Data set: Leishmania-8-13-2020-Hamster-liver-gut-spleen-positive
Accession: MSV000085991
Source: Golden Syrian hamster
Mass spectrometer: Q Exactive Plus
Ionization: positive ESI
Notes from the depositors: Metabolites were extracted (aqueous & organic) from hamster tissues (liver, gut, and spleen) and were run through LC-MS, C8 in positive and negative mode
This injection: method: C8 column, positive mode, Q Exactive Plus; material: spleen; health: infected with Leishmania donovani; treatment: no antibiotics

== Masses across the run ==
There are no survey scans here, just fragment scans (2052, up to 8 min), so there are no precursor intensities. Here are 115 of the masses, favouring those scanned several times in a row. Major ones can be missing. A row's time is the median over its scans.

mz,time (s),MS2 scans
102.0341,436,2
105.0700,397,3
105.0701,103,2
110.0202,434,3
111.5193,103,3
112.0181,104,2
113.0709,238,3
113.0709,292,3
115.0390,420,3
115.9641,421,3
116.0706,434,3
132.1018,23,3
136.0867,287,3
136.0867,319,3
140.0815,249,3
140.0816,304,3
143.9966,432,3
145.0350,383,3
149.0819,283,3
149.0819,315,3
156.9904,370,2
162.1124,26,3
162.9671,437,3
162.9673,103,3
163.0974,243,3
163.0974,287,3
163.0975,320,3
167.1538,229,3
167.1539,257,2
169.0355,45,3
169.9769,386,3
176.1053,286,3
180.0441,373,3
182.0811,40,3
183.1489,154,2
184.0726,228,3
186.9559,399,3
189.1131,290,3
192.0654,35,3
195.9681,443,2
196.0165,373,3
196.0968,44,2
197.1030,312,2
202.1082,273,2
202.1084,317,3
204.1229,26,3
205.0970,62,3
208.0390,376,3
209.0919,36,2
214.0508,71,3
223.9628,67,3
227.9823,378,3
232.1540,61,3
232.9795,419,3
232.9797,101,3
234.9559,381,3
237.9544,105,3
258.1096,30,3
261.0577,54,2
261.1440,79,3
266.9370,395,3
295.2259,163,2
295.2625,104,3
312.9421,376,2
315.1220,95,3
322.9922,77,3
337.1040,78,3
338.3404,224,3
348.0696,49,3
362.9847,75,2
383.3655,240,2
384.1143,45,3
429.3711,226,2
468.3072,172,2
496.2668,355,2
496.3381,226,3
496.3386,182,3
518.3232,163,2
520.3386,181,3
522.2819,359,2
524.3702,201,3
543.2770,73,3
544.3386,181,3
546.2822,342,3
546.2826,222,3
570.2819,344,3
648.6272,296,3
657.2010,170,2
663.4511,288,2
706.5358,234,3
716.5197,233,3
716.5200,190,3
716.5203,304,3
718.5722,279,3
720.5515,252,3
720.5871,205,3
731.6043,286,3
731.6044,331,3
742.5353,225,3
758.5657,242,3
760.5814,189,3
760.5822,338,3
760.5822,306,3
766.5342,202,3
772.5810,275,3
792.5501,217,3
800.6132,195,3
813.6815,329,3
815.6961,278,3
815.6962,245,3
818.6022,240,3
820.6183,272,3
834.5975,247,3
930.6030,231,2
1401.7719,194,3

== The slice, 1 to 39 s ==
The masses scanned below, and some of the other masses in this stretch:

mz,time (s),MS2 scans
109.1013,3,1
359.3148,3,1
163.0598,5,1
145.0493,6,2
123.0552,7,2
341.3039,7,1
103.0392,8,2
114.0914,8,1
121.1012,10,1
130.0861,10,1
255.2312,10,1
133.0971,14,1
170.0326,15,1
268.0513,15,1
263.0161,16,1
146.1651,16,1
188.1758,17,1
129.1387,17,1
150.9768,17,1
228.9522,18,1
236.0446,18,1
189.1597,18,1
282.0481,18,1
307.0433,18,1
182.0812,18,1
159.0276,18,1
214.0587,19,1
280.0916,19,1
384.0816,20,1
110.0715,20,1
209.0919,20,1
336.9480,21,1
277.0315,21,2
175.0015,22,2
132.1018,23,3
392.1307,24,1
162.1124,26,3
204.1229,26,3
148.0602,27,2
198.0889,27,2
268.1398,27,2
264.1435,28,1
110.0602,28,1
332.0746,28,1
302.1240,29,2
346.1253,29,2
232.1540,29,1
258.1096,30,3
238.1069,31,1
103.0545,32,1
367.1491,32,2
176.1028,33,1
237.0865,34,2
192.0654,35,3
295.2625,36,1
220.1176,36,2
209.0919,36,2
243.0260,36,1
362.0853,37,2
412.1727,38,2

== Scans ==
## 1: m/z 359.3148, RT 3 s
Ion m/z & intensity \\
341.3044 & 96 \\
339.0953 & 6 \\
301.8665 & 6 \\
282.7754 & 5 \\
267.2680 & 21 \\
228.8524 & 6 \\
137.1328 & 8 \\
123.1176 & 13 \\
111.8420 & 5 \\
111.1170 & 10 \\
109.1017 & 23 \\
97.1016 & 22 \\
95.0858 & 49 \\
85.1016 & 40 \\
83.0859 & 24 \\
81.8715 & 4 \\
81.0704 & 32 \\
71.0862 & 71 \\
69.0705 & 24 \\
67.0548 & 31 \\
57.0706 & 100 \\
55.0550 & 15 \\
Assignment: Lipid MG 18:0 (C21H42O4, [M+H]+), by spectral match.
Peak formulas, by exact mass: 55.0550 C4H7+; 57.0706 C4H9+; 67.0548 C5H7+; 69.0705 C5H9+; 71.0862 C5H11+; 81.0704 C6H9+; 83.0859 C6H11+; 85.1016 C6H13+; 95.0858 C7H11+; 97.1016 C7H13+; 109.1017 C8H13+; 111.1170 C8H15+; 123.1176 C9H15+; 137.1328 C10H17+; 267.2680 C18H35O+; 341.3044 C21H41O3+

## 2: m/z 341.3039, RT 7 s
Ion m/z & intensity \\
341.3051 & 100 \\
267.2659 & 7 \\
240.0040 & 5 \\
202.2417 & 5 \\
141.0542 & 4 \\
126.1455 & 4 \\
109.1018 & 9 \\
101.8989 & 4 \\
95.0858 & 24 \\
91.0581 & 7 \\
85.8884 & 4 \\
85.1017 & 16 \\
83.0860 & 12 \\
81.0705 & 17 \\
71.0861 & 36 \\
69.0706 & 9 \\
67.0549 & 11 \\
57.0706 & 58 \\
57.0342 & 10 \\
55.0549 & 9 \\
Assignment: Elutes with scan 1, and together they fit one molecule, C21H42O4, as [M+H]+ there and [M+H-H2O]+ here. So this ion is probably C21H41O3+.
Peak formulas, by exact mass: 55.0549 C4H7+; 57.0342 C3H5O+; 57.0706 C4H9+; 67.0549 C5H7+; 69.0706 C5H9+; 71.0861 C5H11+; 81.0705 C6H9+; 83.0860 C6H11+; 85.1017 C6H13+; 95.0858 C7H11+; 109.1018 C8H13+; 341.3051 precursor

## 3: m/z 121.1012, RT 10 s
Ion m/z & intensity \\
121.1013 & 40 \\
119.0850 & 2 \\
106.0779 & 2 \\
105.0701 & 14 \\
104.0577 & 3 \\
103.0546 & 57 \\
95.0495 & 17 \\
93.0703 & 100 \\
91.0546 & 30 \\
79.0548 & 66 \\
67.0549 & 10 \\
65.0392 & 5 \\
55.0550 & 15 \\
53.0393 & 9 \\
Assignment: Ion formula C9H13+; adduct and structure open. (p = 1.00).
Peak formulas, by exact mass: 53.0393 C4H5+; 55.0550 C4H7+; 65.0392 C5H5+; 67.0549 C5H7+; 79.0548 C6H7+; 91.0546 C7H7+; 93.0703 C7H9+; 105.0701 C8H9+; 121.1013 precursor

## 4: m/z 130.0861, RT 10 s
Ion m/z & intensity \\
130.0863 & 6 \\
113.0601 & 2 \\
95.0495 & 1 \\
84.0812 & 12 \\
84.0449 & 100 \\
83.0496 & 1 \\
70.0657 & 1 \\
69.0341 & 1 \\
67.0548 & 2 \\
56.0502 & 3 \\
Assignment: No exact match. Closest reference: Glutamic acid gamma methyl ester, COC(=O)CCC(N)C(=O)O ([M+H]+ 162.0761), shifted by -31.9898 (-O2). So [M+H]+ of C6H11NO2. The formula is firmer than the structure.
Peak formulas, by exact mass: 56.0502 C3H6N+; 67.0548 C5H7+; 70.0657 C4H8N+; 84.0449 C4H6NO+; 84.0812 C5H10N+; 95.0495 C6H7O+; 113.0601 C6H9O2+; 130.0863 precursor

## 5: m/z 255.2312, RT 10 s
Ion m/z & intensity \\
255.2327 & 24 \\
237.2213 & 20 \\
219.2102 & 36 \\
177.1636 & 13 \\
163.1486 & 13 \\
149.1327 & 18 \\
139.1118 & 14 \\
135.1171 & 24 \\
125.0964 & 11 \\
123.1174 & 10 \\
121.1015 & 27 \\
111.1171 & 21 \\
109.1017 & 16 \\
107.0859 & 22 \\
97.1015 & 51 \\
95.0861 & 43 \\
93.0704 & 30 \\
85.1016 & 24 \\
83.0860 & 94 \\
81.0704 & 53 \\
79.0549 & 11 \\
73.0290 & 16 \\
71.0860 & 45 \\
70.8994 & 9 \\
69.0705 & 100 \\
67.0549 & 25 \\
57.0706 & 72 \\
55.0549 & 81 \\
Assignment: Ion formula C16H31O2+; adduct and structure open. (p = 1.00).
Peak formulas, by exact mass: 55.0549 C4H7+; 57.0706 C4H9+; 67.0549 C5H7+; 69.0705 C5H9+; 71.0860 C5H11+; 73.0290 C3H5O2+; 79.0549 C6H7+; 81.0704 C6H9+; 83.0860 C6H11+; 85.1016 C6H13+; 93.0704 C7H9+; 95.0861 C7H11+; 97.1015 C7H13+; 107.0859 C8H11+; 109.1017 C8H13+; 111.1171 C8H15+; 121.1015 C9H13+; 123.1174 C9H15+; 125.0964 C8H13O+; 135.1171 C10H15+; 139.1118 C9H15O+; 177.1636 C13H21+; 219.2102 C16H27+; 237.2213 C16H29O+; 255.2327 precursor

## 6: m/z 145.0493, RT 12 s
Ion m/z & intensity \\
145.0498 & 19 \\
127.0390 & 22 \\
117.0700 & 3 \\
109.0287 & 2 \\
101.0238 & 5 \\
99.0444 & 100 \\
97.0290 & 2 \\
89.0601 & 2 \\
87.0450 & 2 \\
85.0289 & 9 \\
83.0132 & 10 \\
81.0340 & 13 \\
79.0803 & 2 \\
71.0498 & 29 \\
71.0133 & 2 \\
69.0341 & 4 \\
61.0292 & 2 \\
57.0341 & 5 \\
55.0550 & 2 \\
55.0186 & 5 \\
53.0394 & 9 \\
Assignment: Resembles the [M+H-H2O]+ spectrum of Monomethyl glutaric acid (COC(=O)CCCC(=O)O, m/z 129.0546); the precursor differs by +O. Ion formula C6H9O4+. Likely change: an extra oxygen (hydroxylated or oxidized form). The formula is firmer than the structure.
Peak formulas, by exact mass: 53.0394 C4H5+; 55.0186 C3H3O+; 55.0550 C4H7+; 57.0341 C3H5O+; 61.0292 C2H5O2+; 69.0341 C4H5O+; 71.0133 C3H3O2+; 71.0498 C4H7O+; 81.0340 C5H5O+; 85.0289 C4H5O2+; 87.0450 C4H7O2+; 97.0290 C5H5O2+; 99.0444 C5H7O2+; 101.0238 C4H5O3+; 127.0390 C6H7O3+; 145.0498 precursor

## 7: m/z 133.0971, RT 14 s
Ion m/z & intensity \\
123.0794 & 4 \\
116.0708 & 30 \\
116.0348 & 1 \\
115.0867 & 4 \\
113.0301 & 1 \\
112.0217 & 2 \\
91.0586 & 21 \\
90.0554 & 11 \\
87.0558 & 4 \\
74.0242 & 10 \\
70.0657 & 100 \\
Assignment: Ion formula C5H13N2O2+; adduct and structure open. (p = 1.00).
Peak formulas, by exact mass: 70.0657 C4H8N+; 74.0242 C2H4NO2+; 87.0558 C3H7N2O+; 90.0554 C3H8NO2+; 115.0867 C5H11N2O+; 116.0708 C5H10NO2+

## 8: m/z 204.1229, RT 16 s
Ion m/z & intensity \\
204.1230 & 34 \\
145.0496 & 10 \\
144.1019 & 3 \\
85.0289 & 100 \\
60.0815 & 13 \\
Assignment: Ion formula C9H18NO4+; adduct and structure open. (p = 1.00).
Peak formulas, by exact mass: 60.0815 C3H10N+; 85.0289 C4H5O2+; 145.0496 C6H9O4+; 204.1230 precursor

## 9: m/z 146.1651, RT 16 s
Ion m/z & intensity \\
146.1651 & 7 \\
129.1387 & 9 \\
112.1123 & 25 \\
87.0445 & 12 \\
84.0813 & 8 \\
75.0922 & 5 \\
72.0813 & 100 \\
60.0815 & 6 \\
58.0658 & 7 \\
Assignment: Putatively spermidine (C7H19N3, [M+H]+): NCCCCNCCCN.
Peak formulas, by exact mass: 58.0658 C3H8N+; 72.0813 C4H10N+ (piece *CCCCN); 75.0922 C3H11N2+; 129.1387 C7H17N2+; 146.1651 precursor

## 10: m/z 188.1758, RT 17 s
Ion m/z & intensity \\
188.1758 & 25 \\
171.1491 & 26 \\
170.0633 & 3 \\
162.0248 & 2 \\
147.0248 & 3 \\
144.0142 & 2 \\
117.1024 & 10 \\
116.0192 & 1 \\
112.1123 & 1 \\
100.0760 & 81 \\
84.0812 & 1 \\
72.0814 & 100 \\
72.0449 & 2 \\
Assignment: Neutral formula C9H21N3O ([M+H]+); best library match N1-Acetylspermidine, SMILES CC(=O)NCCCNCCCCN.
Peak formulas, by exact mass: 72.0449 C3H6NO+; 72.0814 C4H10N+ (piece *CCCCN); 84.0812 C5H10N+; 100.0760 C5H10NO+ (piece *CCCNC(C)=O); 112.1123 C7H14N+; 117.1024 C5H13N2O+ (piece *NCCCNC(C)=O); 171.1491 C9H19N2O+; 188.1758 precursor

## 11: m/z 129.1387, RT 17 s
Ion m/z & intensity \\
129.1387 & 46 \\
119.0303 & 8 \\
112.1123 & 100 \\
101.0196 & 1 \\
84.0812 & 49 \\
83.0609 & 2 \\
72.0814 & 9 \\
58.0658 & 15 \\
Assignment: Comes out with scan 9, and the two masses fit one molecule, C7H19N3, as [M+H]+ there and [M+H-NH3]+ here. So this ion is probably C7H17N2+.
Peak formulas, by exact mass: 58.0658 C3H8N+; 72.0814 C4H10N+; 84.0812 C5H10N+; 112.1123 C7H14N+; 129.1387 precursor

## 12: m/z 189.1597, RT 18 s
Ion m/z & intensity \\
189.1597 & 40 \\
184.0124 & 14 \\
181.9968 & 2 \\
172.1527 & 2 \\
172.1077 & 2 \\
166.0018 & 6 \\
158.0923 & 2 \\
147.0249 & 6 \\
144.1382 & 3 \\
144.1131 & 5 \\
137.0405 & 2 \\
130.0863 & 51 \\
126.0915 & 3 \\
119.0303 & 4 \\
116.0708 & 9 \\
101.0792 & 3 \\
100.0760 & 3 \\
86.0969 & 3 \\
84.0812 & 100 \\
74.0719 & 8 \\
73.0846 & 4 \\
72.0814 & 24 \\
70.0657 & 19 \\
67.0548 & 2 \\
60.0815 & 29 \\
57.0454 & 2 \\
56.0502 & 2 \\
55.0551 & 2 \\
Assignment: Ion formula C9H21N2O2+; adduct and structure open. (p = 1.00).
Peak formulas, by exact mass: 60.0815 C3H10N+; 70.0657 C4H8N+; 72.0814 C4H10N+; 84.0812 C5H10N+; 116.0708 C5H10NO2+; 130.0863 C6H12NO2+; 189.1597 precursor

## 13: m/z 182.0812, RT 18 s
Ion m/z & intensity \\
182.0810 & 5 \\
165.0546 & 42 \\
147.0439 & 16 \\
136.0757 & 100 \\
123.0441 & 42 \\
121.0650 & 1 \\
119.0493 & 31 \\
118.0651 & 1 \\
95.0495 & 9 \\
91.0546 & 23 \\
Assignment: Ion formula C9H12NO3+; adduct and structure open. (p = 1.00).
Peak formulas, by exact mass: 91.0546 C7H7+; 95.0495 C6H7O+; 119.0493 C8H7O+; 123.0441 C7H7O2+; 136.0757 C8H10NO+; 147.0439 C9H7O2+; 165.0546 C9H9O3+; 182.0810 precursor

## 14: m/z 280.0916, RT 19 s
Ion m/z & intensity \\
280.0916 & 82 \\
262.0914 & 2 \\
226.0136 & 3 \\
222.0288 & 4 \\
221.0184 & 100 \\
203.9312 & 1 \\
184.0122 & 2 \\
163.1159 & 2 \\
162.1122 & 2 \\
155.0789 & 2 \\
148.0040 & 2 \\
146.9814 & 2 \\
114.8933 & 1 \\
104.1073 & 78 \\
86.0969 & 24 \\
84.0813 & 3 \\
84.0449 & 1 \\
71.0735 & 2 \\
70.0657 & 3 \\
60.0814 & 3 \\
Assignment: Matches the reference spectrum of Glycero-3-phosphocholine. Formula C8H20NO6P, ion [M+Na]+, structure C[N+](C)(C)CCOP(=O)([O-])OCC(O)CO.
Peak formulas, by exact mass: 60.0814 C3H10N+ protonated trimethylamine; 86.0969 C5H12N+; 104.1073 C5H14NO+ choline; 146.9814 C2H5NaO4P+; 221.0184 C5H11NaO6P+ (piece *CCOP(=O)([O-])OCC(O)CO); 280.0916 precursor

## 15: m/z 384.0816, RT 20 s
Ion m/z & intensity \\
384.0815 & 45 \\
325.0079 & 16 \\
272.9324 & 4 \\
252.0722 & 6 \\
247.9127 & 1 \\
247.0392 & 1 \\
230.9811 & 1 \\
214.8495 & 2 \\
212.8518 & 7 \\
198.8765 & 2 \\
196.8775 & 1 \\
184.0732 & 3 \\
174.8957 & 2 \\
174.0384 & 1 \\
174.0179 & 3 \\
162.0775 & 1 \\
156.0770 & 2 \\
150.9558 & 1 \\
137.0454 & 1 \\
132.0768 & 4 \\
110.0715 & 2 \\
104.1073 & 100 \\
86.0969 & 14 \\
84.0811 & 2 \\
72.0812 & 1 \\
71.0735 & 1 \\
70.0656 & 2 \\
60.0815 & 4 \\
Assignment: C16H16F2N3O4S+ fits the precursor's mass; [M+H]+ of C16H15F2N3O4S. Structure not assigned.
Peak formulas, by exact mass: 60.0815 C3H10N+; 86.0969 C5H12N+; 325.0079 C13H7F2N2O4S+; 384.0815 precursor

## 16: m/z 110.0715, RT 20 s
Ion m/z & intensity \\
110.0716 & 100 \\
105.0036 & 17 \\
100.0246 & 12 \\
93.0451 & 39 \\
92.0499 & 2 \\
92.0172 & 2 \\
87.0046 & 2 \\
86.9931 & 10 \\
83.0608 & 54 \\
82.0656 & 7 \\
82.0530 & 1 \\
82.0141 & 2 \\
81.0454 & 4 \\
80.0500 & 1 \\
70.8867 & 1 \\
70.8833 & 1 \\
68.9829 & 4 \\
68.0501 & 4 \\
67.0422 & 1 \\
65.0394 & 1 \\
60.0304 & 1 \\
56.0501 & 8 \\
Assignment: Likely formula C5H7N3 ([M+H]+, ion C5H8N3+). (p = 0.98).
Peak formulas, by exact mass: 56.0501 C3H6N+; 68.0501 C4H6N+; 81.0454 C4H5N2+; 83.0608 C4H7N2+; 93.0451 C5H5N2+; 110.0716 precursor

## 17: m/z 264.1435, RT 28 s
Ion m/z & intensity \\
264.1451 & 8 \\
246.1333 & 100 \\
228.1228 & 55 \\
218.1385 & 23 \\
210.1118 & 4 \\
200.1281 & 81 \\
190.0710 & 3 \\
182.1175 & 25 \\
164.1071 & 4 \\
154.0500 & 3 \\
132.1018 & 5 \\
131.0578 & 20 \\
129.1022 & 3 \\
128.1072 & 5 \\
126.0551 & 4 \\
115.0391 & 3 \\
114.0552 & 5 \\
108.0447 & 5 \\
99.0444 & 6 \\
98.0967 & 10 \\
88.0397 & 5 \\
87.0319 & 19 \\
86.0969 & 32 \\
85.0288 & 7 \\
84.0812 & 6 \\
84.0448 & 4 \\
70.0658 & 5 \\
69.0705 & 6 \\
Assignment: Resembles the [M+H]+ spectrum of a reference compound (CC(C)CC(NC(C=O)C(O)C(O)C(O)CO)C(=O)O, m/z 294.1547); the precursor differs by -CH2O. That gives C11H21NO6 ([M+H]+). The link is tentative.
Peak formulas, by exact mass: 84.0448 C4H6NO+; 85.0288 C4H5O2+; 86.0969 C5H12N+; 88.0397 C3H6NO2+; 98.0967 C6H12N+; 99.0444 C5H7O2+; 114.0552 C5H8NO2+; 126.0551 C6H8NO2+; 128.1072 C7H14NO+; 132.1018 C6H14NO2+; 164.1071 C10H14NO+; 182.1175 C10H16NO2+; 190.0710 C7H12NO5+; 200.1281 C10H18NO3+; 218.1385 C10H20NO4+; 228.1228 C11H18NO4+; 246.1333 C11H20NO5+; 264.1451 precursor

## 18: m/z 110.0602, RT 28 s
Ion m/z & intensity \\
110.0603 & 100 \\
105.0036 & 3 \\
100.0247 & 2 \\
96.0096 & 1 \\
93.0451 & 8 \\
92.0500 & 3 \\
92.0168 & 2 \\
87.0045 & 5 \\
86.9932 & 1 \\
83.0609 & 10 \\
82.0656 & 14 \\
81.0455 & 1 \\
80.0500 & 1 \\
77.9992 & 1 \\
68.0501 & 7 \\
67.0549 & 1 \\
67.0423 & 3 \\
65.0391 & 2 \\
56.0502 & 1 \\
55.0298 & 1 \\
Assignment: Ion formula C6H8NO+; adduct and structure open. (p = 1.00).
Peak formulas, by exact mass: 56.0502 C3H6N+; 65.0391 C5H5+; 67.0549 C5H7+; 68.0501 C4H6N+; 80.0500 C5H6N+; 82.0656 C5H8N+; 92.0500 C6H6N+; 110.0603 precursor

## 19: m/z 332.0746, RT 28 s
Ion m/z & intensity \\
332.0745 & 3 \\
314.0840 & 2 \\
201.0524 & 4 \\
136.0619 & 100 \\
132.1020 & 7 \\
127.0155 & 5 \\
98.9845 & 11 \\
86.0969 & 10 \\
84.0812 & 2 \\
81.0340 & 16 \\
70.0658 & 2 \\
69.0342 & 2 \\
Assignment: Likely formula C10H14N5O6P ([M+H]+, ion C10H15N5O6P+). (p = 0.94).
Peak formulas, by exact mass: 81.0340 C5H5O+; 86.0969 C5H12N+; 98.9845 H4O4P+; 127.0155 C2H8O4P+; 136.0619 C5H6N5+; 332.0745 precursor

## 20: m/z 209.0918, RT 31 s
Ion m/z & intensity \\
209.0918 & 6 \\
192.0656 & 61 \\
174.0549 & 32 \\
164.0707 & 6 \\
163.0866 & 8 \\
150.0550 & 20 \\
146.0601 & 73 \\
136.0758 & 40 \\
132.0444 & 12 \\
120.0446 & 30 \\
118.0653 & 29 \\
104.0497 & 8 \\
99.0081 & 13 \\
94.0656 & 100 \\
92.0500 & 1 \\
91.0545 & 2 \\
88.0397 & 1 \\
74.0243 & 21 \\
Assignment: C10H12N2O3, seen as [M+H]+. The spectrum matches Kynurenine, Nc1ccccc1C(=O)CC(N)C(=O)O (MSI level 2).
Peak formulas, by exact mass: 74.0243 C2H4NO2+; 88.0397 C3H6NO2+; 94.0656 C6H8N+ (piece *c1ccccc1N); 99.0081 C4H3O3+; 104.0497 C7H6N+; 118.0653 C8H8N+; 120.0446 C7H6NO+ (piece *C(=O)c1ccccc1N); 132.0444 C8H6NO+; 136.0758 C8H10NO+ (piece *CC(=O)c1ccccc1N); 146.0601 C9H8NO+; 150.0550 C8H8NO2+; 163.0866 C9H11N2O+; 164.0707 C9H10NO2+; 174.0549 C10H8NO2+; 192.0656 C10H10NO3+; 209.0918 precursor

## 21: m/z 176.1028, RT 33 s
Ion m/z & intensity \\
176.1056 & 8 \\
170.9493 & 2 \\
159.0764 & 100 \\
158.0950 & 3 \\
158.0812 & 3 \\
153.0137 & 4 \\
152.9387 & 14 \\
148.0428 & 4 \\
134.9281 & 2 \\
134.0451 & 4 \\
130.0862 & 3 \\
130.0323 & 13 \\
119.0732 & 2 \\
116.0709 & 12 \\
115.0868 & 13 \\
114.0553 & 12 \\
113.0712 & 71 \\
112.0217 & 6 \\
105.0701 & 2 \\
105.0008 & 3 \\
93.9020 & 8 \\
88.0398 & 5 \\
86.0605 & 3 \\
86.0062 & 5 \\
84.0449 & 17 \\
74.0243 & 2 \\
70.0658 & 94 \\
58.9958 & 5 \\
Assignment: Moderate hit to Citrulline, NC(=O)NCCCC(N)C(=O)O; C6H13N3O3 as [M+H]+. The formula is firmer than the structure.
Peak formulas, by exact mass: 70.0658 C4H8N+; 113.0712 C5H9N2O+; 114.0553 C5H8NO2+; 115.0868 C5H11N2O+; 116.0709 C5H10NO2+; 159.0764 C6H11N2O3+

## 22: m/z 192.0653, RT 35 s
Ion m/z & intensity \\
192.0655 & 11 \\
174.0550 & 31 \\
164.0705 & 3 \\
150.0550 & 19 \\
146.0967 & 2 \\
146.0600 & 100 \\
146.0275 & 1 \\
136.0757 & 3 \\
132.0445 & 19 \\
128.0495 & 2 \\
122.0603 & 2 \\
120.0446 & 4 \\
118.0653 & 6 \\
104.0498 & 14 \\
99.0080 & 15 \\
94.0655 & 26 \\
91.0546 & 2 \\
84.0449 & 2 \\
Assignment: Comes out with scan 20, and together they fit one molecule, C10H12N2O3, as [M+H]+ there and [M+H-NH3]+ here. So this ion is probably C10H10NO3+.
Peak formulas, by exact mass: 94.0655 C6H8N+; 99.0080 C4H3O3+; 104.0498 C7H6N+; 118.0653 C8H8N+; 132.0445 C8H6NO+; 146.0600 C9H8NO+; 150.0550 C8H8NO2+; 174.0550 C10H8NO2+; 192.0655 precursor

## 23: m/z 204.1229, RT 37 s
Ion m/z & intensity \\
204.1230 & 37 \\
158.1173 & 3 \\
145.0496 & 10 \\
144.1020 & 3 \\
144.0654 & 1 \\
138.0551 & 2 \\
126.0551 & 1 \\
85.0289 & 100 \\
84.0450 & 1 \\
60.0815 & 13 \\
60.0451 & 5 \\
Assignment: Ion formula C9H18NO4+; adduct and structure open. (p = 1.00).
Peak formulas, by exact mass: 60.0451 C2H6NO+; 60.0815 C3H10N+; 85.0289 C4H5O2+; 145.0496 C6H9O4+; 204.1230 precursor

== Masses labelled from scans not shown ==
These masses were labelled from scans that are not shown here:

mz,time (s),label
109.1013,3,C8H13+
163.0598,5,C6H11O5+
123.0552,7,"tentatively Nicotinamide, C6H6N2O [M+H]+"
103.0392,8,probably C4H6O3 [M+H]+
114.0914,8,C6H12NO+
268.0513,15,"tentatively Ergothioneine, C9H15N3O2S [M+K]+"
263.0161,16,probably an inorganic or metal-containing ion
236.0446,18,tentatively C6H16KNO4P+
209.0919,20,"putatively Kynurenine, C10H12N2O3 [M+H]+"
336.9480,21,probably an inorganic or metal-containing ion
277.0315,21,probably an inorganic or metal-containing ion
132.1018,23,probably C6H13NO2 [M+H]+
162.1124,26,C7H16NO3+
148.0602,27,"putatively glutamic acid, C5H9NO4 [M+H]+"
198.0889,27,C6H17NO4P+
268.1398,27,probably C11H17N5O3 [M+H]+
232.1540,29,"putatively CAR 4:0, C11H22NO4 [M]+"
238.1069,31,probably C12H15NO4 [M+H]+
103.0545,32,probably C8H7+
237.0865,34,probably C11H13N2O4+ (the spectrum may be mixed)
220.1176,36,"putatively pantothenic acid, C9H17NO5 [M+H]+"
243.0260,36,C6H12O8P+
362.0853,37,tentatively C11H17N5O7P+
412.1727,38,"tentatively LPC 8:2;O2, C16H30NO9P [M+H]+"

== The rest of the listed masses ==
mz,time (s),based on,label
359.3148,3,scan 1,"putatively MG 18:0, C21H42O4 [M+H]+"
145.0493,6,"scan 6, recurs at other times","C6H9O4+ (perhaps background, or a peak's tail)"
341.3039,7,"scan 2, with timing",probably [M+H-H2O]+ of the molecule that gives 359.3148 (putatively MG 18:0)
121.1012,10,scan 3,C9H13+
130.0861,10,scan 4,probably C6H11NO2 [M+H]+
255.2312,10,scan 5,C16H31O2+
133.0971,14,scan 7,C5H13N2O2+
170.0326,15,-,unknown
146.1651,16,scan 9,"putatively spermidine, C7H19N3 [M+H]+"
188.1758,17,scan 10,"putatively N1-Acetylspermidine, C9H21N3O [M+H]+"
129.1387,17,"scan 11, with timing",probably [M+H-NH3]+ of the molecule that gives 146.1651 (putatively spermidine)
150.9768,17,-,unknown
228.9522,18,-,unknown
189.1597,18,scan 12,C9H21N2O2+
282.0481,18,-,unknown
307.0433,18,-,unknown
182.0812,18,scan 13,C9H12NO3+
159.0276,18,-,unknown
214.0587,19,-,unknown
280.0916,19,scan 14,"putatively Glycero-3-phosphocholine, C8H20NO6P [M+Na]+"
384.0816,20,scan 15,probably C16H15F2N3O4S [M+H]+
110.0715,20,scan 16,probably C5H7N3 [M+H]+
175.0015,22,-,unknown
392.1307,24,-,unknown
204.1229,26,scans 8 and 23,C9H18NO4+
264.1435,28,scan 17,probably C11H21NO6 [M+H]+
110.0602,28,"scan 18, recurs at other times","C6H8NO+ (perhaps background, or a peak's tail)"
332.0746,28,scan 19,probably C10H14N5O6P [M+H]+
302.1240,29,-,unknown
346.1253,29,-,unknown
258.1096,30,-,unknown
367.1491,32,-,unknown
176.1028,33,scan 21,"tentatively Citrulline or an isomer, C6H13N3O3 [M+H]+"
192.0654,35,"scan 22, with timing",probably [M+H-NH3]+ of the molecule that gives 209.0919 (putatively Kynurenine)
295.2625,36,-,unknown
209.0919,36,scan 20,"putatively Kynurenine, C10H12N2O3 [M+H]+"

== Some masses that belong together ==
- At 3 s, 2 masses probably come from one molecule, putatively MG 18:0 (C21H42O4): 359.3148 [M+H]+ and 341.3039 [M+H-H2O]+.
- At 16 s, 2 masses probably come from one molecule, putatively spermidine (C7H19N3): 146.1651 [M+H]+ and 129.1387 [M+H-NH3]+.
- At 36 s, 2 masses probably come from one molecule, putatively Kynurenine (C10H12N2O3): 209.0919 [M+H]+ and 192.0654 [M+H-NH3]+.